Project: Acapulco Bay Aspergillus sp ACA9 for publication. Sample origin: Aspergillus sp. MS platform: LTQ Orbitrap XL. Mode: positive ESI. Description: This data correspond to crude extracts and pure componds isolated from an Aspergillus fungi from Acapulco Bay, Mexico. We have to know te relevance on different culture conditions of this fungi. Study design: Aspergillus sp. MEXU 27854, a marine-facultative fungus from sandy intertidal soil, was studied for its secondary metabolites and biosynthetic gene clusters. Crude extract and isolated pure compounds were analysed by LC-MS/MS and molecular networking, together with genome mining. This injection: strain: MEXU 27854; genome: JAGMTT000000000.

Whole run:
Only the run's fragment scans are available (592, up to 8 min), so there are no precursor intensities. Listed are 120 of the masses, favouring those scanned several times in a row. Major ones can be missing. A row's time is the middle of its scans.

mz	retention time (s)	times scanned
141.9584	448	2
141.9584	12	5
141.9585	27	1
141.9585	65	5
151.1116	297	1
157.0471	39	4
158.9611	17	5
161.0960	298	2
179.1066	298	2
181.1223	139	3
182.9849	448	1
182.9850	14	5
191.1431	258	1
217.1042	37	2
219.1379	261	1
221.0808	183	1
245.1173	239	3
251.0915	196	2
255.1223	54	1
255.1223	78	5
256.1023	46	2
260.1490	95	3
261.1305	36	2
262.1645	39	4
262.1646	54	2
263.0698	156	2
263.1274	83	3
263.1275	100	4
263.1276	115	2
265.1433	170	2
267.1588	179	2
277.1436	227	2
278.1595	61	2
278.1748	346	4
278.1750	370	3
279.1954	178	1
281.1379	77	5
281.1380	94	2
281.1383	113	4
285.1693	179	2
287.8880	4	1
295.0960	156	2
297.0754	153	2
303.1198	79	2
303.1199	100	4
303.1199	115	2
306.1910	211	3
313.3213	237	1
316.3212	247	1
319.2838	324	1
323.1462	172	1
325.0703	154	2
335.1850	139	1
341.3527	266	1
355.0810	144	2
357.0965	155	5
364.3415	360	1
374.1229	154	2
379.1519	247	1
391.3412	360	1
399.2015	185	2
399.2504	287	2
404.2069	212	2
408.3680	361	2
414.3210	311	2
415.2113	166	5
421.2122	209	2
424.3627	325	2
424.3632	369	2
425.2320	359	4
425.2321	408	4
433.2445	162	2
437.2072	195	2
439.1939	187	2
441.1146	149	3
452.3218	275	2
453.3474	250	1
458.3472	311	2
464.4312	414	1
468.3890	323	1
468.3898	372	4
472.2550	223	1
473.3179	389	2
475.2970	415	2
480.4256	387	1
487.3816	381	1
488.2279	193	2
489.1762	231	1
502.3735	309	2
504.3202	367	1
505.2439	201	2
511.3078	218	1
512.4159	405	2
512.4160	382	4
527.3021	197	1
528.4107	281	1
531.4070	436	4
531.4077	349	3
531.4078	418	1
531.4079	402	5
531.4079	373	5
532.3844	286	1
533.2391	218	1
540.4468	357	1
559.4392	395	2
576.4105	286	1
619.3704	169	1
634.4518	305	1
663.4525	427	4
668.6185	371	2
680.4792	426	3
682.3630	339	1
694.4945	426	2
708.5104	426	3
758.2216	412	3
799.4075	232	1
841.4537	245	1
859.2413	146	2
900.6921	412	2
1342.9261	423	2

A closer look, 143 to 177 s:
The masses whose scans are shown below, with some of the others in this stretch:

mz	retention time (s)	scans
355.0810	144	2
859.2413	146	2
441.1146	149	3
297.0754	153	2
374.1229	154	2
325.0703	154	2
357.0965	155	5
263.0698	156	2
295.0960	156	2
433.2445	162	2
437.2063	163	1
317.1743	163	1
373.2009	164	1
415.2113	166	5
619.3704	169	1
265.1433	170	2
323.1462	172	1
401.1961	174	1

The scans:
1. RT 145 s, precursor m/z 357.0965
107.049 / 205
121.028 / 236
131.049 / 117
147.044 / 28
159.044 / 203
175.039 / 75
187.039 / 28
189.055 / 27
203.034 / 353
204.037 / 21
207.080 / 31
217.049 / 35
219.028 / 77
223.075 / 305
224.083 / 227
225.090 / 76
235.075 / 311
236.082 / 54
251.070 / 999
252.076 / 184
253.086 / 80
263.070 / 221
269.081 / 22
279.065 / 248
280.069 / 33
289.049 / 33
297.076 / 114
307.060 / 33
Neutral formula C19H16O7 ([M+H]+); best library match Butyrolactone II, SMILES c1(O)ccc(C2=C(O)C(=O)OC2(Cc2ccc(O)cc2)C(=O)OC)cc1. The isomer COC(=O)C1(Cc2ccc(O)cc2)OC(=O)C(=O)C1c1ccc(O)cc1 fits about as well. Class: Lipids and lipid-like molecules / Fatty Acyls.
Peak assignments: 107.049 C7H7O+; 121.028 C7H5O2+; 131.049 C9H7O+; 159.044 C10H7O2+; 175.039 C10H7O3+; 187.039 C11H7O3+; 203.034 C11H7O4+; 217.049 C12H9O4+; 219.028 C11H7O5+; 223.075 C15H11O2+; 224.083 C15H12O2+•; 225.090 C15H13O2+; 235.075 C16H11O2+; 251.070 C16H11O3+; 253.086 C16H13O3+; 263.070 C17H11O3+ loss of C2H6O4; 269.081 C16H13O4+ loss of C3H4O3; 279.065 C17H11O4+ loss of C2H6O3; 297.076 C17H13O5+ loss of C2H4O2; 307.060 C18H11O5+

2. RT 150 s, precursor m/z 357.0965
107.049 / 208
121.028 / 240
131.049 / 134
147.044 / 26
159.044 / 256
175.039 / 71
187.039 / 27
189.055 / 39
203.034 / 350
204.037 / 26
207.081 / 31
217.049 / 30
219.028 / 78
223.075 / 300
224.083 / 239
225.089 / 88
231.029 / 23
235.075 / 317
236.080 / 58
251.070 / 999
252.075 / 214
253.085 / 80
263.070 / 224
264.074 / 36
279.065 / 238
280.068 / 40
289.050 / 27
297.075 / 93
[M+H]+, C19H16O7, COC(=O)C1(Cc2ccc(O)cc2)OC(=O)C(O)=C1c1ccc(O)cc1, Butyrolactone II [level 2]. Belongs to Lipids and lipid-like molecules > Fatty Acyls.
Peak assignments: 107.049 C7H7O+; 121.028 C7H5O2+; 131.049 C9H7O+; 147.044 C9H7O2+; 159.044 C10H7O2+; 175.039 C10H7O3+; 187.039 C11H7O3+; 189.055 C11H9O3+; 203.034 C11H7O4+; 207.081 C15H11O+; 219.028 C11H7O5+; 223.075 C15H11O2+; 224.083 C15H12O2+•; 235.075 C16H11O2+; 251.070 C16H11O3+; 263.070 C17H11O3+ loss of C2H6O4; 279.065 C17H11O4+ loss of C2H6O3

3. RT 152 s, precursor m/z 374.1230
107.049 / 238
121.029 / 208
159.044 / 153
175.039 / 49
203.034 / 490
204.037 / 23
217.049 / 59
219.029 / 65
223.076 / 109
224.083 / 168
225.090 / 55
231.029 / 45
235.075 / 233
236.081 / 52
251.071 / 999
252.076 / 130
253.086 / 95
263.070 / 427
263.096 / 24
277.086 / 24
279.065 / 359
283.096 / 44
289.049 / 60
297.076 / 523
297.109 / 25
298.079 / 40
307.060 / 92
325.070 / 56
Comes out with scan 1, and the two masses fit one molecule, C19H16O7, as [M+H]+ there and [M+NH4]+ here. From this scan alone: Likely metal adduct ion. (p = 0.62)

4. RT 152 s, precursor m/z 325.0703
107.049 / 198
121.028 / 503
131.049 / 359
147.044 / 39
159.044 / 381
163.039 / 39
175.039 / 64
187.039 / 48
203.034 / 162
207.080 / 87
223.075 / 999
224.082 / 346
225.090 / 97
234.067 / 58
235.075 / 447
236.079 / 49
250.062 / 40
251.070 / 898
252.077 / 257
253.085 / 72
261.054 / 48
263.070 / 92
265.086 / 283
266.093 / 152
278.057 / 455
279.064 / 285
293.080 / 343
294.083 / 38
Ion formula C18H13O6+; adduct and structure open. (p = 1.00).
Peak assignments: 107.049 C7H7O+; 121.028 C7H5O2+; 131.049 C9H7O+; 159.044 C10H7O2+; 175.039 C10H7O3+; 187.039 C11H7O3+; 203.034 C11H7O4+; 207.080 C15H11O+; 223.075 C15H11O2+; 224.082 C15H12O2+•; 225.090 C15H13O2+ loss of C3O4; 235.075 C16H11O2+ loss of C2H2O4; 251.070 C16H11O3+ loss of C2H2O3; 253.085 C16H13O3+ loss of C2O3; 261.054 C17H9O3+ loss of CH2O2 + H2O; 263.070 C17H11O3+ loss of CH2O3; 278.057 C17H10O4+•; 279.064 C17H11O4+ loss of CH2O2

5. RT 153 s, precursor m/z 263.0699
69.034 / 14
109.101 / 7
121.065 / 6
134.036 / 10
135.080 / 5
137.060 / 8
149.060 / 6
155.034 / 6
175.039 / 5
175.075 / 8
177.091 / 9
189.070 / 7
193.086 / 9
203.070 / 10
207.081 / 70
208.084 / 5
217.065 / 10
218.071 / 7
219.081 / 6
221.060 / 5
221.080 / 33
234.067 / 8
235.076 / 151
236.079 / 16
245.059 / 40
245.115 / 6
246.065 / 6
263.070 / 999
Ion formula C17H11O3+; adduct and structure open. (p = 1.00).
Peak assignments: 189.070 C15H9+ loss of C2H2O3; 207.081 C15H11O+ loss of C2O2; 217.065 C16H9O+ loss of CH2O2; 219.081 C16H11O+ loss of CO2; 235.076 C16H11O2+ loss of CO; 245.059 C17H9O2+ loss of H2O; 263.070 C17H11O3+ precursor

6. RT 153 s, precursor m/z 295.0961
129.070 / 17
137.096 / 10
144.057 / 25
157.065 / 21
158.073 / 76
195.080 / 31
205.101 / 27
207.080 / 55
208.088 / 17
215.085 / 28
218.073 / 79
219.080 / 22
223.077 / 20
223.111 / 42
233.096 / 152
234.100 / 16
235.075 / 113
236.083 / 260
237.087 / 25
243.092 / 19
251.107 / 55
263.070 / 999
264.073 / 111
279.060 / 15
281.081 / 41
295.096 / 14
Likely formula C18H14O4 ([M+H]+, ion C18H15O4+). (p = 0.98).
Peak assignments: 207.080 C15H11O+ loss of C3H4O3; 223.111 C16H15O+ loss of C2O3; 233.096 C17H13O+ loss of CH2O3; 235.075 C16H11O2+ loss of C2H4O2; 236.083 C16H12O2+•; 251.107 C17H15O2+ loss of CO2; 263.070 C17H11O3+ loss of CH4O; 281.081 C17H13O4+ loss of CH2; 295.096 C18H15O4+ precursor

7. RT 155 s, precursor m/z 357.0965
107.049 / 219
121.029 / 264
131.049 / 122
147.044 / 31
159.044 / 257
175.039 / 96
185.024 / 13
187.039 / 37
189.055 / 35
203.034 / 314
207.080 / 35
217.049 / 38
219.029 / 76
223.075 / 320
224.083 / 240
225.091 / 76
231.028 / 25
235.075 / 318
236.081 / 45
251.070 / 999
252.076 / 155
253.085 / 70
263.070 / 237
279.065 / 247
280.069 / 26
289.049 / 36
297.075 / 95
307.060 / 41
Putatively Butyrolactone II (C19H16O7, [M+H]+): c1(C2=C(O)C(=O)OC2(Cc2ccc(O)cc2)C(=O)OC)ccc(O)cc1. (Lipids and lipid-like molecules > Fatty Acyls).
Peak assignments: 107.049 C7H7O+ hydroxybenzyl; 121.029 C7H5O2+; 131.049 C9H7O+; 147.044 C9H7O2+ coumaroyl acylium; 159.044 C10H7O2+; 175.039 C10H7O3+; 187.039 C11H7O3+; 189.055 C11H9O3+; 203.034 C11H7O4+; 207.080 C15H11O+; 219.029 C11H7O5+; 223.075 C15H11O2+; 224.083 C15H12O2+•; 225.091 C15H13O2+; 235.075 C16H11O2+; 251.070 C16H11O3+; 263.070 C17H11O3+ loss of C2H6O4; 279.065 C17H11O4+ loss of C2H6O3

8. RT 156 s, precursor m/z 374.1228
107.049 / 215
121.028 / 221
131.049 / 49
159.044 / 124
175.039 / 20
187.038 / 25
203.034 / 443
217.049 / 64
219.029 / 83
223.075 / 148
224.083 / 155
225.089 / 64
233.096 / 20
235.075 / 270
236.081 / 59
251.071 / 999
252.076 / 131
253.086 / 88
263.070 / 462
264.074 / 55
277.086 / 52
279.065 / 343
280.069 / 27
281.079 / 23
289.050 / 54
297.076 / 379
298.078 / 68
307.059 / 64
Appears at about the same time as scan 1, and the two masses fit one molecule, C19H16O7, as [M+H]+ there and [M+NH4]+ here. Without that clue: Likely metal adduct ion. (p = 0.62)

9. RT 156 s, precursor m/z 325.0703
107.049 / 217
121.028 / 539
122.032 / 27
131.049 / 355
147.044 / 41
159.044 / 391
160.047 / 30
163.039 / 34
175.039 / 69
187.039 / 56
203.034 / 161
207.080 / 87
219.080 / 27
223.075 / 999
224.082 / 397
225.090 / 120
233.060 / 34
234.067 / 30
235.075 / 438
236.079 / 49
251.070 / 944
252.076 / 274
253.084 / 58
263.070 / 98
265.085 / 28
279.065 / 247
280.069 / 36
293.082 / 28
Likely formula C18H12O6 ([M+H]+, ion C18H13O6+). (p = 0.90).
Peak assignments: 107.049 C7H7O+; 121.028 C7H5O2+; 131.049 C9H7O+; 147.044 C9H7O2+; 159.044 C10H7O2+; 175.039 C10H7O3+; 187.039 C11H7O3+; 203.034 C11H7O4+; 207.080 C15H11O+; 223.075 C15H11O2+; 224.082 C15H12O2+•; 235.075 C16H11O2+ loss of C2H2O4; 251.070 C16H11O3+ loss of C2H2O3; 263.070 C17H11O3+ loss of CH2O3; 279.065 C17H11O4+ loss of CH2O2

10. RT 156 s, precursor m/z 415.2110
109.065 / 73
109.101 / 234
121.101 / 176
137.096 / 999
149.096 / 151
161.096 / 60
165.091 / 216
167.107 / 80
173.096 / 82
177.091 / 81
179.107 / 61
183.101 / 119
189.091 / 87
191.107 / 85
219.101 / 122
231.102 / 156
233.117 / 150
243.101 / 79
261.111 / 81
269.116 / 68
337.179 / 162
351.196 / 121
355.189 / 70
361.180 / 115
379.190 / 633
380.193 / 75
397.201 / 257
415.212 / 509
Ion formula C24H31O6+; adduct and structure open. (p = 1.00).
Peak assignments: 109.065 C7H9O+; 109.101 C8H13+; 121.101 C9H13+; 137.096 C9H13O+; 149.096 C10H13O+; 161.096 C11H13O+; 165.091 C10H13O2+; 167.107 C10H15O2+; 173.096 C12H13O+; 177.091 C11H13O2+; 179.107 C11H15O2+; 183.101 C10H15O3+; 189.091 C12H13O2+; 191.107 C12H15O2+; 219.101 C13H15O3+; 231.102 C14H15O3+; 233.117 C14H17O3+; 243.101 C15H15O3+; 261.111 C15H17O4+; 269.116 C17H17O3+; 337.179 C22H25O3+ loss of C2H6O3; 351.196 C23H27O3+ loss of CH2O2 + H2O; 355.189 C22H27O4+ loss of C2H4O2; 361.180 C24H25O3+ loss of 3 H2O; 379.190 C24H27O4+ loss of 2 H2O; 397.201 C24H29O5+ loss of H2O; 415.212 C24H31O6+ precursor

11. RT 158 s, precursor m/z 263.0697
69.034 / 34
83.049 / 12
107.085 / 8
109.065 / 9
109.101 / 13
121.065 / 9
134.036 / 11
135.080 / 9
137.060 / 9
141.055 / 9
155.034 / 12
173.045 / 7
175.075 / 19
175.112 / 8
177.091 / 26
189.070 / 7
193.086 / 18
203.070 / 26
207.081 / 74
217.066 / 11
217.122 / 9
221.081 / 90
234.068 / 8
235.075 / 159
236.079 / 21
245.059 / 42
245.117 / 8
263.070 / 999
Likely formula C17H10O3 ([M+H]+, ion C17H11O3+). (p = 0.87).
Peak assignments: 189.070 C15H9+ loss of C2H2O3; 207.081 C15H11O+ loss of C2O2; 217.066 C16H9O+ loss of CH2O2; 235.075 C16H11O2+ loss of CO; 245.059 C17H9O2+ loss of H2O; 263.070 C17H11O3+ precursor

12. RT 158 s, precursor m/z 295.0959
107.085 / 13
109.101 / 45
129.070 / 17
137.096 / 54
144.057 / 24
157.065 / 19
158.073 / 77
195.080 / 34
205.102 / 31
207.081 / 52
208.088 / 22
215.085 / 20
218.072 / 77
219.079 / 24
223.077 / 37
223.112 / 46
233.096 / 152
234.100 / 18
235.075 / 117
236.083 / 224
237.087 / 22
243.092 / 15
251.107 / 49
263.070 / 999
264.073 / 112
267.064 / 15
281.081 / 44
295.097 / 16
Likely formula C18H14O4 ([M+H]+, ion C18H15O4+). (p = 0.98).
Peak assignments: 207.081 C15H11O+ loss of C3H4O3; 223.112 C16H15O+ loss of C2O3; 233.096 C17H13O+ loss of CH2O3; 235.075 C16H11O2+ loss of C2H4O2; 236.083 C16H12O2+•; 251.107 C17H15O2+ loss of CO2; 263.070 C17H11O3+ loss of CH4O; 281.081 C17H13O4+ loss of CH2; 295.097 C18H15O4+ precursor

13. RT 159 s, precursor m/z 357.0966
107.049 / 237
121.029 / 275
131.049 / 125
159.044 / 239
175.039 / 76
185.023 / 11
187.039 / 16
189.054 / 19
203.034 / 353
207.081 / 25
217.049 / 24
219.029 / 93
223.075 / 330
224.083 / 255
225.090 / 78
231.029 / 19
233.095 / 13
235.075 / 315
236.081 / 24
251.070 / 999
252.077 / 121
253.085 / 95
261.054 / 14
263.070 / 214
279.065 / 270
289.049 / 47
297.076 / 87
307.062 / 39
Level 2: Butyrolactone II | C19H16O7 | [M+H]+ | COC(=O)C1(Cc2ccc(O)cc2)OC(=O)C(O)=C1c1ccc(O)cc1. Compound class: Lipids and lipid-like molecules > Fatty Acyls.
Peak assignments: 107.049 C7H7O+ hydroxybenzyl; 121.029 C7H5O2+; 131.049 C9H7O+; 159.044 C10H7O2+; 175.039 C10H7O3+; 187.039 C11H7O3+; 203.034 C11H7O4+; 217.049 C12H9O4+; 219.029 C11H7O5+; 223.075 C15H11O2+; 224.083 C15H12O2+•; 225.090 C15H13O2+; 231.029 C12H7O5+; 233.095 C17H13O+; 235.075 C16H11O2+; 251.070 C16H11O3+; 253.085 C16H13O3+; 263.070 C17H11O3+ loss of C2H6O4; 279.065 C17H11O4+ loss of C2H6O3; 297.076 C17H13O5+ loss of C2H4O2

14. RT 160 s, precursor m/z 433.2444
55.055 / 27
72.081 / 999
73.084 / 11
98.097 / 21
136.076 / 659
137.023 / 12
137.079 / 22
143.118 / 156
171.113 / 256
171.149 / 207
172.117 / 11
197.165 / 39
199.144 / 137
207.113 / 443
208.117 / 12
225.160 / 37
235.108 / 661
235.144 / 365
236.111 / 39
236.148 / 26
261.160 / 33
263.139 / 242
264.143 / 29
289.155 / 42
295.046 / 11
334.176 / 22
Likely formula C22H32N4O5 ([M+H]+, ion C22H33N4O5+). (p = 0.97). Likely class: Carboxylic acids and derivatives.
Peak assignments: 72.081 C4H10N+; 136.076 C8H10NO+; 143.118 C7H15N2O+; 171.113 C8H15N2O2+; 171.149 C9H19N2O+; 199.144 C10H19N2O2+; 207.113 C11H15N2O2+; 235.108 C12H15N2O3+; 235.144 C13H19N2O2+; 263.139 C14H19N2O3+; 289.155 C16H21N2O3+
Chance of each structure for C22H32N4O5 [M+H]+: CC1NC(=O)C(Cc2ccc(O)cc2)NC(=O)C(C(C)C)NC(=O)C(C(C)C)NC1=O (in silico) 9%; CC1NC(=O)C(C(C)C)NC(=O)C(C(C)C)NC(=O)C(Cc2ccc(O)cc2)NC1=O (in silico) 8%; something else 83%

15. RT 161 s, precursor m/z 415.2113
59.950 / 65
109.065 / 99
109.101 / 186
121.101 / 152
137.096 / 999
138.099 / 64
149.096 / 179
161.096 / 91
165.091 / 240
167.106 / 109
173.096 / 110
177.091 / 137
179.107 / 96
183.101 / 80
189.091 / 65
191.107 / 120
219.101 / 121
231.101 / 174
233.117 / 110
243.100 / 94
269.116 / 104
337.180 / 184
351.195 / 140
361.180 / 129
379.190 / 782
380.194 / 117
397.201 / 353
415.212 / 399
Ion formula C24H31O6+; adduct and structure open. (p = 1.00).
Peak assignments: 109.065 C7H9O+; 109.101 C8H13+; 121.101 C9H13+; 137.096 C9H13O+; 149.096 C10H13O+; 161.096 C11H13O+; 165.091 C10H13O2+; 167.106 C10H15O2+; 173.096 C12H13O+; 177.091 C11H13O2+; 179.107 C11H15O2+; 183.101 C10H15O3+; 189.091 C12H13O2+; 191.107 C12H15O2+; 219.101 C13H15O3+; 231.101 C14H15O3+; 233.117 C14H17O3+; 269.116 C17H17O3+; 337.180 C22H25O3+ loss of C2H6O3; 351.195 C23H27O3+ loss of CH2O2 + H2O; 361.180 C24H25O3+ loss of 3 H2O; 379.190 C24H27O4+ loss of 2 H2O; 397.201 C24H29O5+ loss of H2O; 415.212 C24H31O6+ precursor

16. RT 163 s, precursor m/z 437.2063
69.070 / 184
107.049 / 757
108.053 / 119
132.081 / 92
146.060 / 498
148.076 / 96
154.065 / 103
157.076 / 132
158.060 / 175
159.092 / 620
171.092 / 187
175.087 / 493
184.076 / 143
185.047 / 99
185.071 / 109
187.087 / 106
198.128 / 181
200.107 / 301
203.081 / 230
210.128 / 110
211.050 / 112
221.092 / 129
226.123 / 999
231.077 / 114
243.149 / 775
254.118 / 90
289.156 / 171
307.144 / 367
[M+H]+ of C25H28N2O5; a weak lead is 9-deoxy-seco-PF1233 B carboxylic acid, C=CC(C)(C)C1(CC(NC(=O)C(O)Cc2ccccc2)C(=O)O)C(=O)Nc2ccccc21 or something close to it. (p = 0.51). Likely class: Carboxylic acids and derivatives.
Peak assignments: 69.070 C5H9+; 107.049 C7H7O+; 132.081 C9H10N+; 146.060 C9H8NO+; 148.076 C9H10NO+; 154.065 C11H8N+; 157.076 C10H9N2+; 158.060 C10H8NO+; 159.092 C10H11N2+; 171.092 C11H11N2+; 175.087 C10H11N2O+; 184.076 C12H10NO+; 185.071 C11H9N2O+; 187.087 C11H11N2O+; 198.128 C14H16N+; 200.107 C13H14NO+; 203.081 C11H11N2O2+; 210.128 C15H16N+; 211.050 C12H7N2O2+; 221.092 C11H13N2O3+; 226.123 C15H16NO+; 231.077 C12H11N2O3+; 243.149 C15H19N2O+; 254.118 C16H16NO2+; 289.156 C16H21N2O3+; 307.144 C19H19N2O2+
Chance of each structure for C25H28N2O5 [M+H]+: 9-deoxy-seco-PF1233 B carboxylic acid, C=CC(C)(C)C1(CC(NC(=O)C(O)Cc2ccccc2)C(=O)O)C(=O)Nc2ccccc21 20%; something else 80%

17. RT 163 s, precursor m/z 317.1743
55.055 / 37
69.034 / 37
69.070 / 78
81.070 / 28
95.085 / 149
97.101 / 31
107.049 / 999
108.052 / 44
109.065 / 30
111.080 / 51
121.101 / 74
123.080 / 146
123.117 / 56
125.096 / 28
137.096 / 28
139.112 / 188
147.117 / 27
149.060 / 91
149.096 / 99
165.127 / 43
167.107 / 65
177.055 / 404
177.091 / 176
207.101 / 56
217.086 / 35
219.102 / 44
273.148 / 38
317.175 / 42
Likely formula C19H24O4 ([M+H]+, ion C19H25O4+). (p = 0.72).
Peak assignments: 69.070 C5H9+; 95.085 C7H11+; 107.049 C7H7O+; 111.080 C7H11O+; 121.101 C9H13+; 123.080 C8H11O+; 123.117 C9H15+; 139.112 C9H15O+; 149.060 C9H9O2+; 149.096 C10H13O+; 165.127 C11H17O+; 167.107 C10H15O2+; 177.055 C10H9O3+; 177.091 C11H13O2+; 207.101 C12H15O3+; 219.102 C13H15O3+ loss of C6H10O; 317.175 C19H25O4+ precursor

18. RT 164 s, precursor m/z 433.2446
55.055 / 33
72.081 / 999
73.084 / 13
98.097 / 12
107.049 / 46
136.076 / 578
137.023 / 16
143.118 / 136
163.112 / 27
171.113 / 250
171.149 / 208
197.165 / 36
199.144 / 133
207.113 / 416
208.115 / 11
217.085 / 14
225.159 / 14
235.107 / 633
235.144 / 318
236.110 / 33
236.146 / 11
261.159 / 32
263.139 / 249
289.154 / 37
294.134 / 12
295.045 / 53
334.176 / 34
Likely formula C22H32N4O5 ([M+H]+, ion C22H33N4O5+). (p = 0.96). Likely class: Carboxylic acids and derivatives.
Peak assignments: 72.081 C4H10N+; 107.049 C7H7O+; 136.076 C8H10NO+; 143.118 C7H15N2O+; 171.113 C8H15N2O2+; 171.149 C9H19N2O+; 199.144 C10H19N2O2+; 207.113 C11H15N2O2+; 235.107 C12H15N2O3+; 235.144 C13H19N2O2+; 263.139 C14H19N2O3+
Chance of each structure for C22H32N4O5 [M+H]+: CC1NC(=O)C(Cc2ccc(O)cc2)NC(=O)C(C(C)C)NC(=O)C(C(C)C)NC1=O (in silico) 9%; CC1NC(=O)C(C(C)C)NC(=O)C(C(C)C)NC(=O)C(Cc2ccc(O)cc2)NC1=O (in silico) 8%; something else 83%

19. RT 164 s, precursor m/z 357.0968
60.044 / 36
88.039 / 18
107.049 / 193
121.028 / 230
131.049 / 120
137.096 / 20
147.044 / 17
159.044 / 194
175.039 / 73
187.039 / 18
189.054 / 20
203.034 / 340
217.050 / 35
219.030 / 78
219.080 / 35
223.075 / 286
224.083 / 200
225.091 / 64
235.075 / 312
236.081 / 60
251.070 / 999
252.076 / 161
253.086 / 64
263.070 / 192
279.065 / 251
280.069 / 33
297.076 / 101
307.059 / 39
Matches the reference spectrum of Butyrolactone II. Formula C19H16O7, ion [M+H]+, structure COC(=O)C1(Cc2ccc(O)cc2)OC(=O)C(O)=C1c1ccc(O)cc1. The spectrum does not separate it from COC(=O)C1(Cc2ccc(O)cc2)OC(=O)C(=O)C1c1ccc(O)cc1. Class: Fatty Acyls.
Peak assignments: 107.049 C7H7O+; 121.028 C7H5O2+; 131.049 C9H7O+; 159.044 C10H7O2+; 175.039 C10H7O3+; 187.039 C11H7O3+; 203.034 C11H7O4+; 217.050 C12H9O4+; 219.030 C11H7O5+; 219.080 C16H11O+; 223.075 C15H11O2+; 224.083 C15H12O2+•; 225.091 C15H13O2+; 235.075 C16H11O2+; 251.070 C16H11O3+; 253.086 C16H13O3+; 263.070 C17H11O3+ loss of C2H6O4; 279.065 C17H11O4+ loss of C2H6O3; 297.076 C17H13O5+ loss of C2H4O2; 307.059 C18H11O5+

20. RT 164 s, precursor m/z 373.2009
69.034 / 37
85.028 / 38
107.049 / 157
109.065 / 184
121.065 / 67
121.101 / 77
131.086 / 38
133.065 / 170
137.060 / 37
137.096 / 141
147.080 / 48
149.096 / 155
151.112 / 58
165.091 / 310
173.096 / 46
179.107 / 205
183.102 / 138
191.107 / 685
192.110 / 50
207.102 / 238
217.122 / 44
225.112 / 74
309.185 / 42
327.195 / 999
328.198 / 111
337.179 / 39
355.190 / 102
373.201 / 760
Ion formula C22H29O5+; adduct and structure open. (p = 1.00).
Peak assignments: 107.049 C7H7O+; 109.065 C7H9O+; 121.065 C8H9O+; 121.101 C9H13+; 133.065 C9H9O+; 137.096 C9H13O+; 147.080 C10H11O+; 149.096 C10H13O+; 151.112 C10H15O+; 165.091 C10H13O2+; 173.096 C12H13O+; 179.107 C11H15O2+; 183.102 C10H15O3+; 191.107 C12H15O2+; 207.102 C12H15O3+; 217.122 C14H17O2+; 225.112 C12H17O4+; 309.185 C21H25O2+ loss of CH2O2 + H2O; 327.195 C21H27O3+ loss of CH2O2; 355.190 C22H27O4+ loss of H2O; 373.201 C22H29O5+ precursor

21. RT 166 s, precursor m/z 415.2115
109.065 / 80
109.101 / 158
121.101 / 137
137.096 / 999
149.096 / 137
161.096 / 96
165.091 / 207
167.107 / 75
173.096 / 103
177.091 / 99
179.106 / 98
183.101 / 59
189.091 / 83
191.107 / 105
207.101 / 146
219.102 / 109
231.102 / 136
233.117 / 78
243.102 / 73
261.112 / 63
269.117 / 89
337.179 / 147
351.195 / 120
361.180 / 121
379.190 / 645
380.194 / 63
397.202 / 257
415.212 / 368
Ion formula C24H31O6+; adduct and structure open. (p = 1.00).
Peak assignments: 109.065 C7H9O+; 109.101 C8H13+; 121.101 C9H13+; 137.096 C9H13O+; 149.096 C10H13O+; 161.096 C11H13O+; 165.091 C10H13O2+; 167.107 C10H15O2+; 173.096 C12H13O+; 177.091 C11H13O2+; 179.106 C11H15O2+; 183.101 C10H15O3+; 189.091 C12H13O2+; 191.107 C12H15O2+; 207.101 C12H15O3+; 219.102 C13H15O3+; 231.102 C14H15O3+; 233.117 C14H17O3+; 243.102 C15H15O3+; 261.112 C15H17O4+; 269.117 C17H17O3+; 337.179 C22H25O3+ loss of C2H6O3; 351.195 C23H27O3+ loss of CH2O2 + H2O; 361.180 C24H25O3+ loss of 3 H2O; 379.190 C24H27O4+ loss of 2 H2O; 397.202 C24H29O5+ loss of H2O; 415.212 C24H31O6+ precursor

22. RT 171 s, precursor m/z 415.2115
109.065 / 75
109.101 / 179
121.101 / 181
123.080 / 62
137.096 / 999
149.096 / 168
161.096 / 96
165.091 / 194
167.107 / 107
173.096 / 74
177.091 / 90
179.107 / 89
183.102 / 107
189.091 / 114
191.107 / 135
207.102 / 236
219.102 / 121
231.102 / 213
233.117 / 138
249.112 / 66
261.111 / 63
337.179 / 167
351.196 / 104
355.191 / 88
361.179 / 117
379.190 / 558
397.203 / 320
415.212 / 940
Likely formula C24H30O6 ([M+H]+, ion C24H31O6+). (p = 0.90).
Peak assignments: 109.065 C7H9O+; 109.101 C8H13+; 121.101 C9H13+; 123.080 C8H11O+; 137.096 C9H13O+; 149.096 C10H13O+; 161.096 C11H13O+; 165.091 C10H13O2+; 167.107 C10H15O2+; 173.096 C12H13O+; 177.091 C11H13O2+; 179.107 C11H15O2+; 183.102 C10H15O3+; 189.091 C12H13O2+; 191.107 C12H15O2+; 207.102 C12H15O3+; 219.102 C13H15O3+; 231.102 C14H15O3+; 233.117 C14H17O3+; 249.112 C14H17O4+; 261.111 C15H17O4+; 337.179 C22H25O3+ loss of C2H6O3; 351.196 C23H27O3+ loss of CH2O2 + H2O; 355.191 C22H27O4+ loss of C2H4O2; 361.179 C24H25O3+ loss of 3 H2O; 379.190 C24H27O4+ loss of 2 H2O; 415.212 C24H31O6+ precursor

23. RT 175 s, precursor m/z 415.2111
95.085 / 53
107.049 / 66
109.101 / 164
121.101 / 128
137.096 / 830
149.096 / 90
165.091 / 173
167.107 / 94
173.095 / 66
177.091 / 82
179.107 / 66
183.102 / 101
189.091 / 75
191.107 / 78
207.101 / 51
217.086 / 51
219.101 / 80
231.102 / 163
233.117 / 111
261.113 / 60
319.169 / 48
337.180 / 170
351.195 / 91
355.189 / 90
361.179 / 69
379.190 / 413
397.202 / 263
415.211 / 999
Ion formula C24H31O6+; adduct and structure open. (p = 1.00).
Peak assignments: 95.085 C7H11+; 107.049 C7H7O+; 109.101 C8H13+; 121.101 C9H13+; 137.096 C9H13O+; 149.096 C10H13O+; 165.091 C10H13O2+; 167.107 C10H15O2+; 173.095 C12H13O+; 177.091 C11H13O2+; 179.107 C11H15O2+; 183.102 C10H15O3+; 189.091 C12H13O2+; 191.107 C12H15O2+; 207.101 C12H15O3+; 217.086 C13H13O3+; 219.101 C13H15O3+; 231.102 C14H15O3+; 233.117 C14H17O3+; 261.113 C15H17O4+; 319.169 C22H23O2+; 337.180 C22H25O3+ loss of C2H6O3; 351.195 C23H27O3+ loss of CH2O2 + H2O; 355.189 C22H27O4+ loss of C2H4O2; 361.179 C24H25O3+ loss of 3 H2O; 379.190 C24H27O4+ loss of 2 H2O; 397.202 C24H29O5+ loss of H2O; 415.211 C24H31O6+ precursor

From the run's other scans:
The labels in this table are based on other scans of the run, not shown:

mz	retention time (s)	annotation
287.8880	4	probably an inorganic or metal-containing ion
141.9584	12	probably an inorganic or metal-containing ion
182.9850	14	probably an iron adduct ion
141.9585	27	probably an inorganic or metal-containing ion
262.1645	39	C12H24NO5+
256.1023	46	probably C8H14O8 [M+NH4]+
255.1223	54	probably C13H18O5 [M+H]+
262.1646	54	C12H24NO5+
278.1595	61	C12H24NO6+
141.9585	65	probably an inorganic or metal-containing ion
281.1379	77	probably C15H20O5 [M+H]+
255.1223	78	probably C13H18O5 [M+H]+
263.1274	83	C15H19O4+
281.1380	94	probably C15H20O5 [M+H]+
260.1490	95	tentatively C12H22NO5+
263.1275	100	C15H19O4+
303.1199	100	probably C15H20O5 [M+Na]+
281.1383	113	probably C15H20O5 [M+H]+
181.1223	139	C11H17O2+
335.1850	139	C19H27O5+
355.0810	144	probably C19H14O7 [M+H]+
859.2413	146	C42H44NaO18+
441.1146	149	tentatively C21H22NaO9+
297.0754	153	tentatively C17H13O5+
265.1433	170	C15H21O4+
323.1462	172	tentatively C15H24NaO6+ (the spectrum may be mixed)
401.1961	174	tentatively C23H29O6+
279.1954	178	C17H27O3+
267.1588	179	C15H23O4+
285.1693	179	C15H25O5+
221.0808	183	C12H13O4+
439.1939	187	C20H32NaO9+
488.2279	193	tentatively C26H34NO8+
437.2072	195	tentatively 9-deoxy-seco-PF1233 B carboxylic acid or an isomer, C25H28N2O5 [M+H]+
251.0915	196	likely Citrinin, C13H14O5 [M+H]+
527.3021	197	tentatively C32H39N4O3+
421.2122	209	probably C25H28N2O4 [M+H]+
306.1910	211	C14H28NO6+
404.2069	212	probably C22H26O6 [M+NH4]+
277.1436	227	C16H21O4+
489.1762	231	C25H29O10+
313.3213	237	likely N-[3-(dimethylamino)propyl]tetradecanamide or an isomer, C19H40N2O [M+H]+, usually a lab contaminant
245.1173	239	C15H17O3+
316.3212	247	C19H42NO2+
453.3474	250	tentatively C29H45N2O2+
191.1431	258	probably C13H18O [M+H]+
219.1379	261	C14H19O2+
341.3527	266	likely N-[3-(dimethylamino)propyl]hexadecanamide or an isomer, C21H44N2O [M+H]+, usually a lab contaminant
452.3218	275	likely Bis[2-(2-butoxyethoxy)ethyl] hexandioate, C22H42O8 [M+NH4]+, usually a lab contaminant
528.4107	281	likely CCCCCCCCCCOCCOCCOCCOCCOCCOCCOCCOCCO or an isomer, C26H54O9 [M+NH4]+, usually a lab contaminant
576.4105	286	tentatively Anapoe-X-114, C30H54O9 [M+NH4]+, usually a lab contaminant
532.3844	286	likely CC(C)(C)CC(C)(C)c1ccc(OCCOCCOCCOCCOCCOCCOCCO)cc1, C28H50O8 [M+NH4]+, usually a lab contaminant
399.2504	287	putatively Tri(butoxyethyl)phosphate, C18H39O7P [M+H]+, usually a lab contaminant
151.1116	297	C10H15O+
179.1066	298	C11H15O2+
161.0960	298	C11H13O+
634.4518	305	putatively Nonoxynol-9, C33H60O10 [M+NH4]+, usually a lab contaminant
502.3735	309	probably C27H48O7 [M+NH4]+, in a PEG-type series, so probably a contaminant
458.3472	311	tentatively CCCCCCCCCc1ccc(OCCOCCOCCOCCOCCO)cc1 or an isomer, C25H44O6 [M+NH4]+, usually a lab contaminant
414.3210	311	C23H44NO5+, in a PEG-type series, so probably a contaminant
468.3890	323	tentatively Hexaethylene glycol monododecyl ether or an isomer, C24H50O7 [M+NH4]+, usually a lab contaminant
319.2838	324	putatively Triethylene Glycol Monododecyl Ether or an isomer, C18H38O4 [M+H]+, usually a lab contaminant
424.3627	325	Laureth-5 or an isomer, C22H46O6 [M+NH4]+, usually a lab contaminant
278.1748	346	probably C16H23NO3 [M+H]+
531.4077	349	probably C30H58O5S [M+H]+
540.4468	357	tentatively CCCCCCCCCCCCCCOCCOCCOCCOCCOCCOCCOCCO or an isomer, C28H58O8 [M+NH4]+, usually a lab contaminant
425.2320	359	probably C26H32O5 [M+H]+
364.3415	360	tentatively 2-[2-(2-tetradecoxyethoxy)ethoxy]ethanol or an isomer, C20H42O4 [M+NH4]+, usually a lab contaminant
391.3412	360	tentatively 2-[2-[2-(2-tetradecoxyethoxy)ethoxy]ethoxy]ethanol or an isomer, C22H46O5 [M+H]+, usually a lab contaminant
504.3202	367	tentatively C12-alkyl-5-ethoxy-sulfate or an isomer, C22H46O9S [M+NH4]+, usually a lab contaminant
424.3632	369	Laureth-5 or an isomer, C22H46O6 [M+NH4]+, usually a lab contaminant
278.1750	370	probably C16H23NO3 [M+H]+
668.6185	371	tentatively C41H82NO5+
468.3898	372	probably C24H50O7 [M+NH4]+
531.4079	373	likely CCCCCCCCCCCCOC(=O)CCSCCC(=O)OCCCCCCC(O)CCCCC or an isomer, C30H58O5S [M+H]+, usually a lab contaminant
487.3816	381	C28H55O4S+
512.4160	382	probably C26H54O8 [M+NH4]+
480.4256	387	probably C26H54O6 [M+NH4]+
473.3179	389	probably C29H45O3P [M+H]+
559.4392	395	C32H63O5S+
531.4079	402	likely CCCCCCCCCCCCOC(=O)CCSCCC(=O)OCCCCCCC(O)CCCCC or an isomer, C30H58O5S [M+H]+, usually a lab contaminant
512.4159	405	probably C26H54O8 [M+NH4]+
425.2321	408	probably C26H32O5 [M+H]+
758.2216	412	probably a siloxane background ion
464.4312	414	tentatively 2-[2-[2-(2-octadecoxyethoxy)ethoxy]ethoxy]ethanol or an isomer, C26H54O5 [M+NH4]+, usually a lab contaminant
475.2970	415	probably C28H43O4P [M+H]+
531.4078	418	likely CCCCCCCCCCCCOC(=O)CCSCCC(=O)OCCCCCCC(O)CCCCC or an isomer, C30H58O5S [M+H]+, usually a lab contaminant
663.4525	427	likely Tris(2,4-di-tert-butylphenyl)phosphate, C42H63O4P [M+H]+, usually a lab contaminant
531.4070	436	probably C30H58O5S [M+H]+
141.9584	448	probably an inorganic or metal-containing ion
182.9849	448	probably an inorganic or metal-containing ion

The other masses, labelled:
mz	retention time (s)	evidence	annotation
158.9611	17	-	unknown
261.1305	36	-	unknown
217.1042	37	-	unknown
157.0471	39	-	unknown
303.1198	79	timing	probably [M+Na]+ of the molecule that gives 281.1379 (C15H20O5)
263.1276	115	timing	probably [M+H-H2O]+ of the molecule that gives 281.1383 (C15H20O5)
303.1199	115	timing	probably [M+Na]+ of the molecule that gives 281.1383 (C15H20O5)
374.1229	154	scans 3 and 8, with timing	probably [M+NH4]+ of the molecule that gives 357.0965 (putatively Butyrolactone II or an isomer)
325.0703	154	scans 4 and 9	probably C18H12O6 [M+H]+
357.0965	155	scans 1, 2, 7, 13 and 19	putatively Butyrolactone II or an isomer, C19H16O7 [M+H]+
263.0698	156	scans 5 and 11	probably C17H10O3 [M+H]+
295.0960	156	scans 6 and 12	probably C18H14O4 [M+H]+
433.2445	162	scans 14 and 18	probably C22H32N4O5 [M+H]+
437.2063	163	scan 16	tentatively 9-deoxy-seco-PF1233 B carboxylic acid or an isomer, C25H28N2O5 [M+H]+
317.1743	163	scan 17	probably C19H24O4 [M+H]+
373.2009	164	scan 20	C22H29O5+
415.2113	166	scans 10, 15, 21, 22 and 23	probably C24H30O6 [M+H]+
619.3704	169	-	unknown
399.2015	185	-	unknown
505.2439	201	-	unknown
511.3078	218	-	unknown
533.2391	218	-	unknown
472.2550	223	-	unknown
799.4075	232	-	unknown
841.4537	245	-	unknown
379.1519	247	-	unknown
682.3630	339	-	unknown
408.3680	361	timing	probably [M+NH4]+ of the molecule that gives 391.3412 (C22H46O5), usually a lab contaminant
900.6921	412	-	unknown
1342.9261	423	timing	probably [2M+NH4]+ of the molecule that gives 663.4525 (likely Tris(2,4-di-tert-butylphenyl)phosphate), usually a lab contaminant
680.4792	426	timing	probably [M+NH4]+ of the molecule that gives 663.4525 (likely Tris(2,4-di-tert-butylphenyl)phosphate), usually a lab contaminant
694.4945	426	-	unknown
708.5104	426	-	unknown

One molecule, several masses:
- At 77 s, 2 masses probably come from one molecule, C15H20O5: 281.1379 [M+H]+ and 303.1198 [M+Na]+.
- At 113 s, 3 masses probably come from one molecule, C15H20O5: 281.1383 [M+H]+, 303.1199 [M+Na]+ and 263.1276 [M+H-H2O]+.
- At 155 s, 2 masses probably come from one molecule, putatively Butyrolactone II or an isomer (C19H16O7): 357.0965 [M+H]+ and 374.1229 [M+NH4]+.
- At 360 s, 2 masses probably come from one molecule, tentatively 2-[2-[2-(2-tetradecoxyethoxy)ethoxy]ethoxy]ethanol or an isomer (C22H46O5), usually a lab contaminant: 391.3412 [M+H]+ and 408.3680 [M+NH4]+.
- At 427 s, 3 masses probably come from one molecule, likely Tris(2,4-di-tert-butylphenyl)phosphate (C42H63O4P), usually a lab contaminant: 663.4525 [M+H]+, 680.4792 [M+NH4]+ and 1342.9261 [2M+NH4]+.